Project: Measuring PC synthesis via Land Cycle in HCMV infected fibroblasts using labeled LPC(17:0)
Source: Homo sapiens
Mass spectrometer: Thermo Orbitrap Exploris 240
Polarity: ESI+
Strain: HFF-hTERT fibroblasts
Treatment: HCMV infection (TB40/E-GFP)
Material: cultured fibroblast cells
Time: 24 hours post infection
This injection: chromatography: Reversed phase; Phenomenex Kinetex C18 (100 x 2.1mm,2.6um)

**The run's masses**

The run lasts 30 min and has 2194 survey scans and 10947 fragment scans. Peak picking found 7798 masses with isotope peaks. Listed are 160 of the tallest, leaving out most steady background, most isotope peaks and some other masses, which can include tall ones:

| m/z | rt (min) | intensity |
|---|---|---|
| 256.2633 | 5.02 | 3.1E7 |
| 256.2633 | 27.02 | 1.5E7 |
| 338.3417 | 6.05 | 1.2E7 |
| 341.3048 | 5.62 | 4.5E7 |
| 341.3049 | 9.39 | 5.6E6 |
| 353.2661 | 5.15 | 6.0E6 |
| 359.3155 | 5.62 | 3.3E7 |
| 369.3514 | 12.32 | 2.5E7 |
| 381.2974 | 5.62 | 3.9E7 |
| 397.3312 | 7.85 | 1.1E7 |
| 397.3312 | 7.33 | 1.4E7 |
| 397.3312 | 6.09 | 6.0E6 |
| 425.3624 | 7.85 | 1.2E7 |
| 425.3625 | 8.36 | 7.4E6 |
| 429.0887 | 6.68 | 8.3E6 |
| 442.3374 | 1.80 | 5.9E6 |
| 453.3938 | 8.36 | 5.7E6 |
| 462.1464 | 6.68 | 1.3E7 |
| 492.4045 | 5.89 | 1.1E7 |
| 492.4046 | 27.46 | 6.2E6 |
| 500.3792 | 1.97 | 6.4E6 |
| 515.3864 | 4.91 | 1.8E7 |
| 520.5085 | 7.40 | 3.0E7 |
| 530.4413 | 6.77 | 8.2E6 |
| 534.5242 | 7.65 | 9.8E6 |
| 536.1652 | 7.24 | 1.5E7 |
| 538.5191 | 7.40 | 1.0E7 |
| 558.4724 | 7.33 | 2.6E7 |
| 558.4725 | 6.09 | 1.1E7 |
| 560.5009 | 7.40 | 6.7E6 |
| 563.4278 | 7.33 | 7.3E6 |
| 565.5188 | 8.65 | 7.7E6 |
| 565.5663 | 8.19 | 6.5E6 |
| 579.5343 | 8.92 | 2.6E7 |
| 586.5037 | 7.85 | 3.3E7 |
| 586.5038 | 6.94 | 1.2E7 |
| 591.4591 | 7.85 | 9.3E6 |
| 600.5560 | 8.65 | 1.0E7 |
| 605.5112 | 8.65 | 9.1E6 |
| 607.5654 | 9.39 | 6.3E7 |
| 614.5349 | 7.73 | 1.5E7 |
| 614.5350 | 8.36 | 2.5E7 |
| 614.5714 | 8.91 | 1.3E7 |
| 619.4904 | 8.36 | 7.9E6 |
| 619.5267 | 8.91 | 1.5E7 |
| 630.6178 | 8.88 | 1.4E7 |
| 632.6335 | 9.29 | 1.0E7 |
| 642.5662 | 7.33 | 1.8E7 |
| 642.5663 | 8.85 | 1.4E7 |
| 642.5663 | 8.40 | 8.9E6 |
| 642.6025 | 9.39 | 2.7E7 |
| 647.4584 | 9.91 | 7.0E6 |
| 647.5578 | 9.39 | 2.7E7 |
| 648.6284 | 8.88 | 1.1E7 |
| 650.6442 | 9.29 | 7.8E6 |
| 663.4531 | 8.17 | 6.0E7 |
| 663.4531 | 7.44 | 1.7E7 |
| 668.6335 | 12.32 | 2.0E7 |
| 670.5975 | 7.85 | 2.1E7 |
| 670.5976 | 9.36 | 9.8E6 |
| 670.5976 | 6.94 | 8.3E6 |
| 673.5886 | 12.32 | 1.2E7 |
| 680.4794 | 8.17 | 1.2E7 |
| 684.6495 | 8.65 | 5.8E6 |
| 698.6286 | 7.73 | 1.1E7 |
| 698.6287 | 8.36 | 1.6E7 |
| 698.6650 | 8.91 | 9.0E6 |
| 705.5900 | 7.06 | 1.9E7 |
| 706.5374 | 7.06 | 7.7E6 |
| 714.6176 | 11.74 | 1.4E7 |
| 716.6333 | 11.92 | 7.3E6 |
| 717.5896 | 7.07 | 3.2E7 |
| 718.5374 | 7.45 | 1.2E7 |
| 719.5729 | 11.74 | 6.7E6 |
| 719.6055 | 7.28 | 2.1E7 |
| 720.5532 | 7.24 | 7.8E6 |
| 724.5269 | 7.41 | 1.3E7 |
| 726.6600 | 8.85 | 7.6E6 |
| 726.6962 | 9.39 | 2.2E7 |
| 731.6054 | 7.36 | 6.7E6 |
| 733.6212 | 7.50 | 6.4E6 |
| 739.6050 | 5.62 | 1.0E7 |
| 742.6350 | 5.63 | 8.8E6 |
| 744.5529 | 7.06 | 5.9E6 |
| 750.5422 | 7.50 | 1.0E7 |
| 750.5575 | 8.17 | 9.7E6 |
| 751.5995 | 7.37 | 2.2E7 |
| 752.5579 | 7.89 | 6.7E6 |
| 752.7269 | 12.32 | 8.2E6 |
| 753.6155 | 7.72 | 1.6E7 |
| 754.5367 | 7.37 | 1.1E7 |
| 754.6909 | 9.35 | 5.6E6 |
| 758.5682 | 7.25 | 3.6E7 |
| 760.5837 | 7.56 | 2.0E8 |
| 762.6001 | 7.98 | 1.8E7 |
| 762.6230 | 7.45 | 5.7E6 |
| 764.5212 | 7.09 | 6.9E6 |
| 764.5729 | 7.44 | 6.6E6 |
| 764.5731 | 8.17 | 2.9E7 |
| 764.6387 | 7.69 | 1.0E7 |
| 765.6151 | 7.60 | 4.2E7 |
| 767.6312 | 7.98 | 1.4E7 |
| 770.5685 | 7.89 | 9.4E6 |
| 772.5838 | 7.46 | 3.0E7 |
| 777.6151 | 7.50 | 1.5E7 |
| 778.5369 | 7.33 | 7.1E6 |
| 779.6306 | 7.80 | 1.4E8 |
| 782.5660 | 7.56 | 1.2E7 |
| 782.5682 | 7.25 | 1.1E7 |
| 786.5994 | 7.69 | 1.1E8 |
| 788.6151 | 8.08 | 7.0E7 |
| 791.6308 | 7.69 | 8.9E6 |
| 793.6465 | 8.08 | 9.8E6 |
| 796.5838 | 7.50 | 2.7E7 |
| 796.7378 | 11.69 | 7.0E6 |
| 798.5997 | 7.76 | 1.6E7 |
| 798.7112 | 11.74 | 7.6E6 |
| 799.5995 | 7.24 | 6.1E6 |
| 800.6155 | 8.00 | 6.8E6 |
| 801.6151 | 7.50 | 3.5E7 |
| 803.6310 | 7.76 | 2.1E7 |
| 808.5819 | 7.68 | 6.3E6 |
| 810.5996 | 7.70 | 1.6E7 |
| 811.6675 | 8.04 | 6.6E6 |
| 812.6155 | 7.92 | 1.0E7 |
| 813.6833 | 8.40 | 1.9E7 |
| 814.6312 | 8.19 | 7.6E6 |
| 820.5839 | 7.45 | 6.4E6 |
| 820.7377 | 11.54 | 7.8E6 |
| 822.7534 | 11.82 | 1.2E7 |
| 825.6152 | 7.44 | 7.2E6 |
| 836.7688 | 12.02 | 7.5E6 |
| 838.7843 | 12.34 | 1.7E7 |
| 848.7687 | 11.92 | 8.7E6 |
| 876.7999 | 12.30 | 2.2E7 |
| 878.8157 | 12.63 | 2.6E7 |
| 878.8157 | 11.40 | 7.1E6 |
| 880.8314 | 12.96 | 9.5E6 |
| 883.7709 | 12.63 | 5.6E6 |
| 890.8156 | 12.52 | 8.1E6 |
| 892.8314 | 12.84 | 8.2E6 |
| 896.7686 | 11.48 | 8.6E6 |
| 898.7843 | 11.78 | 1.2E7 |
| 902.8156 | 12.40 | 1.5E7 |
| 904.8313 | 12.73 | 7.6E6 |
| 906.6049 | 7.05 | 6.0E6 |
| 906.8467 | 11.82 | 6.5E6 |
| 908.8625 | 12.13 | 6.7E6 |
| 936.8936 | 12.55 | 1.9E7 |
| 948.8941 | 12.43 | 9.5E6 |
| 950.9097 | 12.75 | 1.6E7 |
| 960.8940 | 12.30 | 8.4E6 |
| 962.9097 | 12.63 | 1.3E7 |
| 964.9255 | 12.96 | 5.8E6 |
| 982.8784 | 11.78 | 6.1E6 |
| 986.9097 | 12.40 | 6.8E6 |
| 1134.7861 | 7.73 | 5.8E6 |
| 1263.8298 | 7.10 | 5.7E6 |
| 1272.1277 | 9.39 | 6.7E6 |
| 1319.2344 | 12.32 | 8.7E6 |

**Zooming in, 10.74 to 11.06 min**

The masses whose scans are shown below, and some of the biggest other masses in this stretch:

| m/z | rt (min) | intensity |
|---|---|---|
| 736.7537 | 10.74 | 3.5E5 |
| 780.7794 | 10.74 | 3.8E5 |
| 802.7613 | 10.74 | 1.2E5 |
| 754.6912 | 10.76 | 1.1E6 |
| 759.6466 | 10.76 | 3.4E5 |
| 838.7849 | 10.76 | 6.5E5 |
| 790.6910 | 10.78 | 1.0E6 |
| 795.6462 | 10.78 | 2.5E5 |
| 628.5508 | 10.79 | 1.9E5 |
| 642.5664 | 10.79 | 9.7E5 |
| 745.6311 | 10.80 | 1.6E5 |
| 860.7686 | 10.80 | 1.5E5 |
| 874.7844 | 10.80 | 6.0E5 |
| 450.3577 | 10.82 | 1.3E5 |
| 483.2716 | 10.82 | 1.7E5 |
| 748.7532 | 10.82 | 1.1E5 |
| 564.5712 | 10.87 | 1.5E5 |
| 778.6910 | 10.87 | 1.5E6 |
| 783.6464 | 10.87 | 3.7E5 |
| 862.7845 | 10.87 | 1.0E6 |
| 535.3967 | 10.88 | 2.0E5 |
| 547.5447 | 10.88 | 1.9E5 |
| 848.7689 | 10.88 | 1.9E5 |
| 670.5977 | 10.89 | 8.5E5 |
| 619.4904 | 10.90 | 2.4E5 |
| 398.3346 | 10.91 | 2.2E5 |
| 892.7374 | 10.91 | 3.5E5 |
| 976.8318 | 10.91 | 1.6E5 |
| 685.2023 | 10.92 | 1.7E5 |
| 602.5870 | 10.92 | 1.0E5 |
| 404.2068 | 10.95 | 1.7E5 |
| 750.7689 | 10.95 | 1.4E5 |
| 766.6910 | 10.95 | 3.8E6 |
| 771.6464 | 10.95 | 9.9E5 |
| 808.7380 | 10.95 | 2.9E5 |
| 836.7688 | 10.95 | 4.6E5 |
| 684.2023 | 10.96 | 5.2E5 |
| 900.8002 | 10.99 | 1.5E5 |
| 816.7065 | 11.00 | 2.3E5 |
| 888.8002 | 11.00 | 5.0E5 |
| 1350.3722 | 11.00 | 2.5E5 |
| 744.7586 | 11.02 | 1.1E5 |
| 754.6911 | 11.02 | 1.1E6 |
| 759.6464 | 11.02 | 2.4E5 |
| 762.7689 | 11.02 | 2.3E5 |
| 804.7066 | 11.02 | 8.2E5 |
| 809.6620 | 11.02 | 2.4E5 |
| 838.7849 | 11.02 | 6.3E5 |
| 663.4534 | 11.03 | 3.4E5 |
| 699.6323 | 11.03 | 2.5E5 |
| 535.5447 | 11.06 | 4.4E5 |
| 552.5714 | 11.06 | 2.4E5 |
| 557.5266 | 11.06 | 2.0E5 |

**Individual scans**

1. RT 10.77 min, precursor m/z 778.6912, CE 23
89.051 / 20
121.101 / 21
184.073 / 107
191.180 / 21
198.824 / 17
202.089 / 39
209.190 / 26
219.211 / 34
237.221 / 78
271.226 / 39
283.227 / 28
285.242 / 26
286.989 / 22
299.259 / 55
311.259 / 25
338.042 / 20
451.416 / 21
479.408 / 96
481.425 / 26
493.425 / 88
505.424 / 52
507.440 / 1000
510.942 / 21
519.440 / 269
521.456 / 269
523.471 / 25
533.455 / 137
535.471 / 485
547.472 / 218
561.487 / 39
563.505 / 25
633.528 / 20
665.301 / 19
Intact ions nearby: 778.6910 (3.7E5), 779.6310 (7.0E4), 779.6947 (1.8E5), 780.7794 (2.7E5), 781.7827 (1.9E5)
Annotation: triacylglycerol; TG 45:2; C48H88O6; [M+NH4]+.
Peaks: 237.221: C16H29O+; 299.259: C18H35O3+; 479.408: C30H55O4+; 493.425: C31H57O4+; 505.424: C32H57O4+; 507.440: C32H59O4+; 519.440: C33H59O4+; 521.456: C33H61O4+; 533.455: C34H61O4+; 535.471: C34H63O4+; 547.472: C35H63O4+

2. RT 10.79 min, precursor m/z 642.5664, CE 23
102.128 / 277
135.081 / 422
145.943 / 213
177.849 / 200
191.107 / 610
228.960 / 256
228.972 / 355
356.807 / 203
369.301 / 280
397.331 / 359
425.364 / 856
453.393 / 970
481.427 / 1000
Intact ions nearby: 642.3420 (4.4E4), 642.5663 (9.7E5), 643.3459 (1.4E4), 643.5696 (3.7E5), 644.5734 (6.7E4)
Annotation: Composition C38H76NO6+; not identified further. Estimated probability 1.00.
Peaks: 135.081: C9H11O+; 191.107: C12H15O2+; 369.301: C22H41O4+; 397.331: C24H45O4+; 425.364: C26H49O4+; 453.393: C28H53O4+

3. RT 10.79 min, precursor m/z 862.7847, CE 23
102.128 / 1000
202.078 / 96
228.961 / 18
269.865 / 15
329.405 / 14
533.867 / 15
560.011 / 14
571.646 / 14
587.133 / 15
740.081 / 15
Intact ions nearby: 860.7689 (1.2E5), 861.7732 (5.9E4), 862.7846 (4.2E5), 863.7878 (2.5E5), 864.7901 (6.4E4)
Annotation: Ion formula probably C54H104NO6+. Estimated probability 0.64.

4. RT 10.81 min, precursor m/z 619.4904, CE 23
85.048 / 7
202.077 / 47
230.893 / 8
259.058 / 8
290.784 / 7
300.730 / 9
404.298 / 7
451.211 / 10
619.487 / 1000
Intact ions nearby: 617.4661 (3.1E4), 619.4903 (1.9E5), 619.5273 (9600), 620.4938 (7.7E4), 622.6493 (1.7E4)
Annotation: Composition C36H68NaO6+; not identified further. Another ion of the same compound would help confirm this.

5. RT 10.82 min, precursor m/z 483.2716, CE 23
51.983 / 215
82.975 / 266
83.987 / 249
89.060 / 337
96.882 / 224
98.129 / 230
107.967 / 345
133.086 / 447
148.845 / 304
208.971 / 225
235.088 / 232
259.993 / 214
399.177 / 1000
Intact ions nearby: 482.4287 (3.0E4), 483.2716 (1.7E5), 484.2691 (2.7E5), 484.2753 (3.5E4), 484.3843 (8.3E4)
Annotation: Unassigned.

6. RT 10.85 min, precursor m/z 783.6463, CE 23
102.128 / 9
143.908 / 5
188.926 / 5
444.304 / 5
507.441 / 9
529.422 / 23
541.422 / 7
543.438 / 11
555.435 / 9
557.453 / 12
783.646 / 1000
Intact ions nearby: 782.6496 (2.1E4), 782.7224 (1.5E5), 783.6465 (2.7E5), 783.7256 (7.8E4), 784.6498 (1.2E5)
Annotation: Elutes with scan 1, and together they fit one molecule, C48H88O6, as [M+NH4]+ there and [M+Na]+ here. The ion is then C48H88NaO6+.
Peaks: 507.441: C32H59O4+; 529.422: C32H58NaO4+; 541.422: C33H58NaO4+; 543.438: C33H60NaO4+; 557.453: C34H62NaO4+; 783.646: precursor

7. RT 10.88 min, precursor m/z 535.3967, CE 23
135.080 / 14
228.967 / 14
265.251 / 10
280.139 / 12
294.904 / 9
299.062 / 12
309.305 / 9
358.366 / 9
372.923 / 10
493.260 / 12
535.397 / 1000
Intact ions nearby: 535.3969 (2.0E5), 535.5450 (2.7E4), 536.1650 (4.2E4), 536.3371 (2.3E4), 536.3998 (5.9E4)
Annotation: Ion formula probably C30H56NaO6+. Another ion of the same compound would help confirm this.

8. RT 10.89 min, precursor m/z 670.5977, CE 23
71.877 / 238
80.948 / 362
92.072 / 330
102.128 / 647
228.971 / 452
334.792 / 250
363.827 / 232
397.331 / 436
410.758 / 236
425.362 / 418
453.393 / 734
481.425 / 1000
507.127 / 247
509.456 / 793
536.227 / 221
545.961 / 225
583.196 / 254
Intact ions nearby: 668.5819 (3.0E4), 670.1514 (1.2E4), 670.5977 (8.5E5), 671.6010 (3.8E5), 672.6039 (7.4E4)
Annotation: Composition C40H80NO6+; not identified further. Estimated probability 0.95. Likely class: Glycerolipids. This scan alone may not settle the call.
Peaks: 397.331: C24H45O4+; 425.362: C26H49O4+; 453.393: C28H53O4+; 481.425: C30H57O4+; 509.456: C32H61O4+

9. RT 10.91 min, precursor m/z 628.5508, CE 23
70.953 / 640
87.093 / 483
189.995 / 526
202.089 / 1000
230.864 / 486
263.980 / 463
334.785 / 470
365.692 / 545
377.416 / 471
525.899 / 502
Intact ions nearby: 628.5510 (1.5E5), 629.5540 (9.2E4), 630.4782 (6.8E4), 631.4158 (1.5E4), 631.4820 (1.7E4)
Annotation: Ion formula probably C37H74NO6+. This scan alone may not settle the call. Some main peaks are unassigned, so the spectrum may be mixed.

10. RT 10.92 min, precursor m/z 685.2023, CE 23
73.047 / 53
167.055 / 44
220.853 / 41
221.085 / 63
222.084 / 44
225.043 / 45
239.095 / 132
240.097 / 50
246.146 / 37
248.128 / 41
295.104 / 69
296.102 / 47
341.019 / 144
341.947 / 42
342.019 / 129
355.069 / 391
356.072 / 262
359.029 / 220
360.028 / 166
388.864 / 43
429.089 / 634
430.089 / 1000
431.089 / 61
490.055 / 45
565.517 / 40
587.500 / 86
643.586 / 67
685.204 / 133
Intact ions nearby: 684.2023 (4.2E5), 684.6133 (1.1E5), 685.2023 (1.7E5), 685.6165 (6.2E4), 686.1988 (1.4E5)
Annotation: Likely siloxane background ion. Estimated probability 0.95. The spectrum may be mixed.

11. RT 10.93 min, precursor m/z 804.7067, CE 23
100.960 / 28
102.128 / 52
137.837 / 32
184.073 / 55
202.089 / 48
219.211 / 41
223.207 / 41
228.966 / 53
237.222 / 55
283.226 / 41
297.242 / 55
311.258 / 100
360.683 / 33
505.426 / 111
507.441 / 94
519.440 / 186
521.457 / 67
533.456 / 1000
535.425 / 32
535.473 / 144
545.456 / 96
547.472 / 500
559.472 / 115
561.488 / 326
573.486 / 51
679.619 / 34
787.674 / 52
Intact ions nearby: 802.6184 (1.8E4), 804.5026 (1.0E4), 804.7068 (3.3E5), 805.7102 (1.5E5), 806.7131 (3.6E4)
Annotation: Level 3: TG 47:3 | C50H90O6 | [M+NH4]+.
Peaks: 102.128: C6H16N+; 219.211: C16H27+; 237.222: C16H29O+; 283.226: C17H31O3+; 297.242: C18H33O3+; 311.258: C19H35O3+; 505.426: C32H57O4+; 507.441: C32H59O4+; 519.440: C33H59O4+; 521.457: C33H61O4+; 533.456: C34H61O4+; 535.473: C34H63O4+; 545.456: C35H61O4+; 547.472: C35H63O4+; 559.472: C36H63O4+; 561.488: C36H65O4+

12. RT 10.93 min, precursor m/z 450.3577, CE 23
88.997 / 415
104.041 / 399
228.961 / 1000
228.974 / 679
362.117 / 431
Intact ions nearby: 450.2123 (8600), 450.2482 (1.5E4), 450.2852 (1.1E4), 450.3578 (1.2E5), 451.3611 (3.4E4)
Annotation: Ion formula probably C27H48NO4+. Some main peaks are unassigned, so the spectrum may be mixed.

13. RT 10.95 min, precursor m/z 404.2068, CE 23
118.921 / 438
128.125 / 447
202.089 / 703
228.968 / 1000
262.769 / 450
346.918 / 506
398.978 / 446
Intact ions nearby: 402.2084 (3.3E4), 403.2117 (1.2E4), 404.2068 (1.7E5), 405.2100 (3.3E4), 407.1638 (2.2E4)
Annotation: Ion formula probably C22H30NO6+. This scan alone may not settle the call. Some main peaks are unassigned, so the spectrum may be mixed.

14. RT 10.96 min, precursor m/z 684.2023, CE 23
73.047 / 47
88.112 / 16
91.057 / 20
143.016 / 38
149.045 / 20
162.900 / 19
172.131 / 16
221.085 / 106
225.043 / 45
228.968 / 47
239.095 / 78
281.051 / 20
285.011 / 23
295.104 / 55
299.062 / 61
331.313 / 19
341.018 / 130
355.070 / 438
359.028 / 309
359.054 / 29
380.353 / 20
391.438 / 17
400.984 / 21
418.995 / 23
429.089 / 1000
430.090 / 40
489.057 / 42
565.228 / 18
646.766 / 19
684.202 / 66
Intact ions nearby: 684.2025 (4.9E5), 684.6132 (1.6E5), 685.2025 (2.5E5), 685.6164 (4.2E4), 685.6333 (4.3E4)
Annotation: Likely siloxane background ion. Estimated probability 0.95.

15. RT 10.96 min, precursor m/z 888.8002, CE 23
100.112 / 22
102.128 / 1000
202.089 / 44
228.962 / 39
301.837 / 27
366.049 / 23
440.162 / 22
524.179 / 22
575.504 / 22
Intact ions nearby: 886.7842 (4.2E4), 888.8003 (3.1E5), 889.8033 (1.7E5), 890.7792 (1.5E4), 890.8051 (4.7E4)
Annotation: Ion formula probably C56H106NO6+. Estimated probability 0.82. Likely class: Glycerolipids.

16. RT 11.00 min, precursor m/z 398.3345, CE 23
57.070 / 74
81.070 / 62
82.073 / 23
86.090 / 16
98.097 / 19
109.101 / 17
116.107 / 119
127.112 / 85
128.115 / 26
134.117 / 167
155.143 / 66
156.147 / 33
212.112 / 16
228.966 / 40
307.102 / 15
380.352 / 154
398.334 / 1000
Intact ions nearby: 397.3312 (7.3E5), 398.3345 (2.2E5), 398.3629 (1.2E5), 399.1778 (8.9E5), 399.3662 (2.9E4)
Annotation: Composition C24H45O4+; not identified further. What was isolated is the M+1 isotope of that ion.

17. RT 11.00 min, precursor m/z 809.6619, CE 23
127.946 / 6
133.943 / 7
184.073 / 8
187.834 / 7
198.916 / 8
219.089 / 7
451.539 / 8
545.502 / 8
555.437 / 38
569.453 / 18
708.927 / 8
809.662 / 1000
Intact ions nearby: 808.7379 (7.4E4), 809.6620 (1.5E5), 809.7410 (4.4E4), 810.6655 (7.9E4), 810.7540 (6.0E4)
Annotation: Comes out with scan 11, and together they fit one molecule, C50H90O6, as [M+NH4]+ there and [M+Na]+ here. So this ion is probably C50H90NaO6+.
Peaks: 555.437: C34H60NaO4+; 569.453: C35H62NaO4+; 809.662: precursor

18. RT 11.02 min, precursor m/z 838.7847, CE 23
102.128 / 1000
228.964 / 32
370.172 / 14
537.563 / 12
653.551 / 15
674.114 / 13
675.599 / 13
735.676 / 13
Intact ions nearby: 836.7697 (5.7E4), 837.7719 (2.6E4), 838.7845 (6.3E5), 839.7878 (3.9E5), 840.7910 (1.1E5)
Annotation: Ion formula probably C52H104NO6+. Estimated probability 0.87.

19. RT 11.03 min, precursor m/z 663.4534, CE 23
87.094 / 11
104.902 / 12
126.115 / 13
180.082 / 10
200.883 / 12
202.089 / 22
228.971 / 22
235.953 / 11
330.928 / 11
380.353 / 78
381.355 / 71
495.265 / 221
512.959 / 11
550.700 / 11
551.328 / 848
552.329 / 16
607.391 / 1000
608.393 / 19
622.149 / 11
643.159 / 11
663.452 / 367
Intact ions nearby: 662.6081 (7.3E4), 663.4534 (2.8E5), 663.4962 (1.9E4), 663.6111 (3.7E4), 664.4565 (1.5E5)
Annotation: Likely Tris(2,4-di-tert-butylphenyl)phosphate, CC(C)(C)c1ccc(OP(=O)(Oc2ccc(C(C)(C)C)cc2C(C)(C)C)Oc2ccc(C(C)(C)C)cc2C(C)(C)C)c(C(C)(C)C)c1 (C42H63O4P, [M+H]+). Estimated probability 0.78. Likely class: Organic phosphoric acids and derivatives.
Chance of each structure for C42H63O4P [M+H]+: Tris(2,4-di-tert-butylphenyl)phosphate, CC(C)(C)c1ccc(OP(=O)(Oc2ccc(C(C)(C)C)cc2C(C)(C)C)Oc2ccc(C(C)(C)C)cc2C(C)(C)C)c(C(C)(C)C)c1: 0.78; none of these: 0.22
Peaks: 495.265: C30H40O4P+; 551.328: C34H48O4P+; 607.391: C38H56O4P+; 663.452: precursor

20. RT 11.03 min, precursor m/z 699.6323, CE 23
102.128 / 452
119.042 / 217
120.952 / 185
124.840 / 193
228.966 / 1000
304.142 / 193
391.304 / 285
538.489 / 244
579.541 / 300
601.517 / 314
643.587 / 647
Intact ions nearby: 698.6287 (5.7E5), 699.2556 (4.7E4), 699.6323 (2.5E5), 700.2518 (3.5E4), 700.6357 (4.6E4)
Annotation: Composition C42H84NO6+; not identified further. What was isolated is the M+1 isotope of that ion.

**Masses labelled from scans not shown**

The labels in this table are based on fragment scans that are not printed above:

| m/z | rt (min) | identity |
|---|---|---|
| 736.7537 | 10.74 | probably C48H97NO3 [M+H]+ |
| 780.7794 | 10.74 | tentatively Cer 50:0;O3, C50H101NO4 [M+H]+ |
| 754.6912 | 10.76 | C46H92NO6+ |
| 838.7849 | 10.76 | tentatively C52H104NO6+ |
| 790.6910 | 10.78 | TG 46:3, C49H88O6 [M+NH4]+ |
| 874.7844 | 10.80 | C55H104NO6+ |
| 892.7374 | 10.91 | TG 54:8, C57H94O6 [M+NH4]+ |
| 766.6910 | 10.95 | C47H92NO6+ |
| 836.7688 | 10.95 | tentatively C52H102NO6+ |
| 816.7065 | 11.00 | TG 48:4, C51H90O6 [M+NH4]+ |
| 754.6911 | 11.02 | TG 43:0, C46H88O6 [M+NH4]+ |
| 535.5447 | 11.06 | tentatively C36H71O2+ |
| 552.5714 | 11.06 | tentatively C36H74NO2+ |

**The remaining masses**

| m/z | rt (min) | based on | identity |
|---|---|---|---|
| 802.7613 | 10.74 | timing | probably [M+Na]+ of the molecule that gives 780.7794 (tentatively Cer 50:0;O3) |
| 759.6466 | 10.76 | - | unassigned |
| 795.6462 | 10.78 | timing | probably [M+Na]+ of the molecule that gives 790.6910 (TG 46:3) |
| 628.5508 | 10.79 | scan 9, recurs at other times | tentatively C37H74NO6+ (the spectrum may be mixed) (perhaps background, or a peak's tail) |
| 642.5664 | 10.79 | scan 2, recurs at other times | C38H76NO6+ (perhaps background, or a peak's tail) |
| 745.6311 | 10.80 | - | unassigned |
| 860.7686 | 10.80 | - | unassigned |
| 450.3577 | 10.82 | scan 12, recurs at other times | tentatively C27H48NO4+ (the spectrum may be mixed) (perhaps background, or a peak's tail) |
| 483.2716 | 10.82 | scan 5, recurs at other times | unassigned (perhaps background, or a peak's tail) |
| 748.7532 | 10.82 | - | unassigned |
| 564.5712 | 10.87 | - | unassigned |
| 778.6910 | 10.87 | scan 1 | TG 45:2, C48H88O6 [M+NH4]+ |
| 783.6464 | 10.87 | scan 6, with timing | probably [M+Na]+ of the molecule that gives 778.6910 (TG 45:2) |
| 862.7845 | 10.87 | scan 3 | tentatively C54H104NO6+ |
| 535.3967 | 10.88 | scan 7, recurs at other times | tentatively C30H56NaO6+ (perhaps background, or a peak's tail) |
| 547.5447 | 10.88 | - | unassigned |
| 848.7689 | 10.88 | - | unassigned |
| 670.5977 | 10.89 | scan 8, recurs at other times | probably C40H80NO6+ (perhaps background, or a peak's tail) |
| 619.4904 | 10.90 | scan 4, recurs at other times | probably C36H68NaO6+ (perhaps background, or a peak's tail) |
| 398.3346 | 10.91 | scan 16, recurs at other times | perhaps an isotope peak of C24H45O4+ (perhaps background, or a peak's tail) |
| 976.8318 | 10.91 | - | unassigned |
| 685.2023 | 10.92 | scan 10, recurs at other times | probably a siloxane background ion (perhaps background, or a peak's tail) |
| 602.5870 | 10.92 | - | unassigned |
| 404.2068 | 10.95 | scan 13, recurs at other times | tentatively C22H30NO6+ (the spectrum may be mixed) (perhaps background, or a peak's tail) |
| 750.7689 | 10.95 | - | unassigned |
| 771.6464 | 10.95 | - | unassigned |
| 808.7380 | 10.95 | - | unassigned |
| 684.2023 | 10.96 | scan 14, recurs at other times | probably a siloxane background ion (perhaps background, or a peak's tail) |
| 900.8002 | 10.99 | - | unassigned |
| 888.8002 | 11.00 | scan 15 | tentatively C56H106NO6+ |
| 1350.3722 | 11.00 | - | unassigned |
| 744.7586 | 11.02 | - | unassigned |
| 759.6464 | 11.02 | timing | probably [M+Na]+ of the molecule that gives 754.6911 (TG 43:0) |
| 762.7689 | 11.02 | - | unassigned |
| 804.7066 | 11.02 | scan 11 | TG 47:3, C50H90O6 [M+NH4]+ |
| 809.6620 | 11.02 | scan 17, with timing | probably [M+Na]+ of the molecule that gives 804.7066 (TG 47:3) |
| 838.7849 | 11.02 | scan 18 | tentatively C52H104NO6+ |
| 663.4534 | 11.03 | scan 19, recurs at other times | likely Tris(2,4-di-tert-butylphenyl)phosphate, C42H63O4P [M+H]+, usually a lab contaminant (perhaps background, or a peak's tail) |
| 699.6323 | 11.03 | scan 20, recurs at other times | perhaps an isotope peak of C42H84NO6+ (perhaps background, or a peak's tail) |
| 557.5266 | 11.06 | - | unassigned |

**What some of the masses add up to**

- At 10.74 min, 2 masses probably come from one molecule, tentatively Cer 50:0;O3 (C50H101NO4): 780.7794 [M+H]+ and 802.7613 [M+Na]+.
- At 10.78 min, 2 masses probably come from one molecule, TG 46:3 (C49H88O6): 790.6910 [M+NH4]+ and 795.6462 [M+Na]+.
- At 10.87 min, 2 masses probably come from one molecule, TG 45:2 (C48H88O6): 778.6910 [M+NH4]+ and 783.6464 [M+Na]+.
- At 11.02 min, 2 masses probably come from one molecule, TG 47:3 (C50H90O6): 804.7066 [M+NH4]+ and 809.6620 [M+Na]+.
- At 11.02 min, 2 masses probably come from one molecule, TG 43:0 (C46H88O6): 754.6911 [M+NH4]+ and 759.6464 [M+Na]+.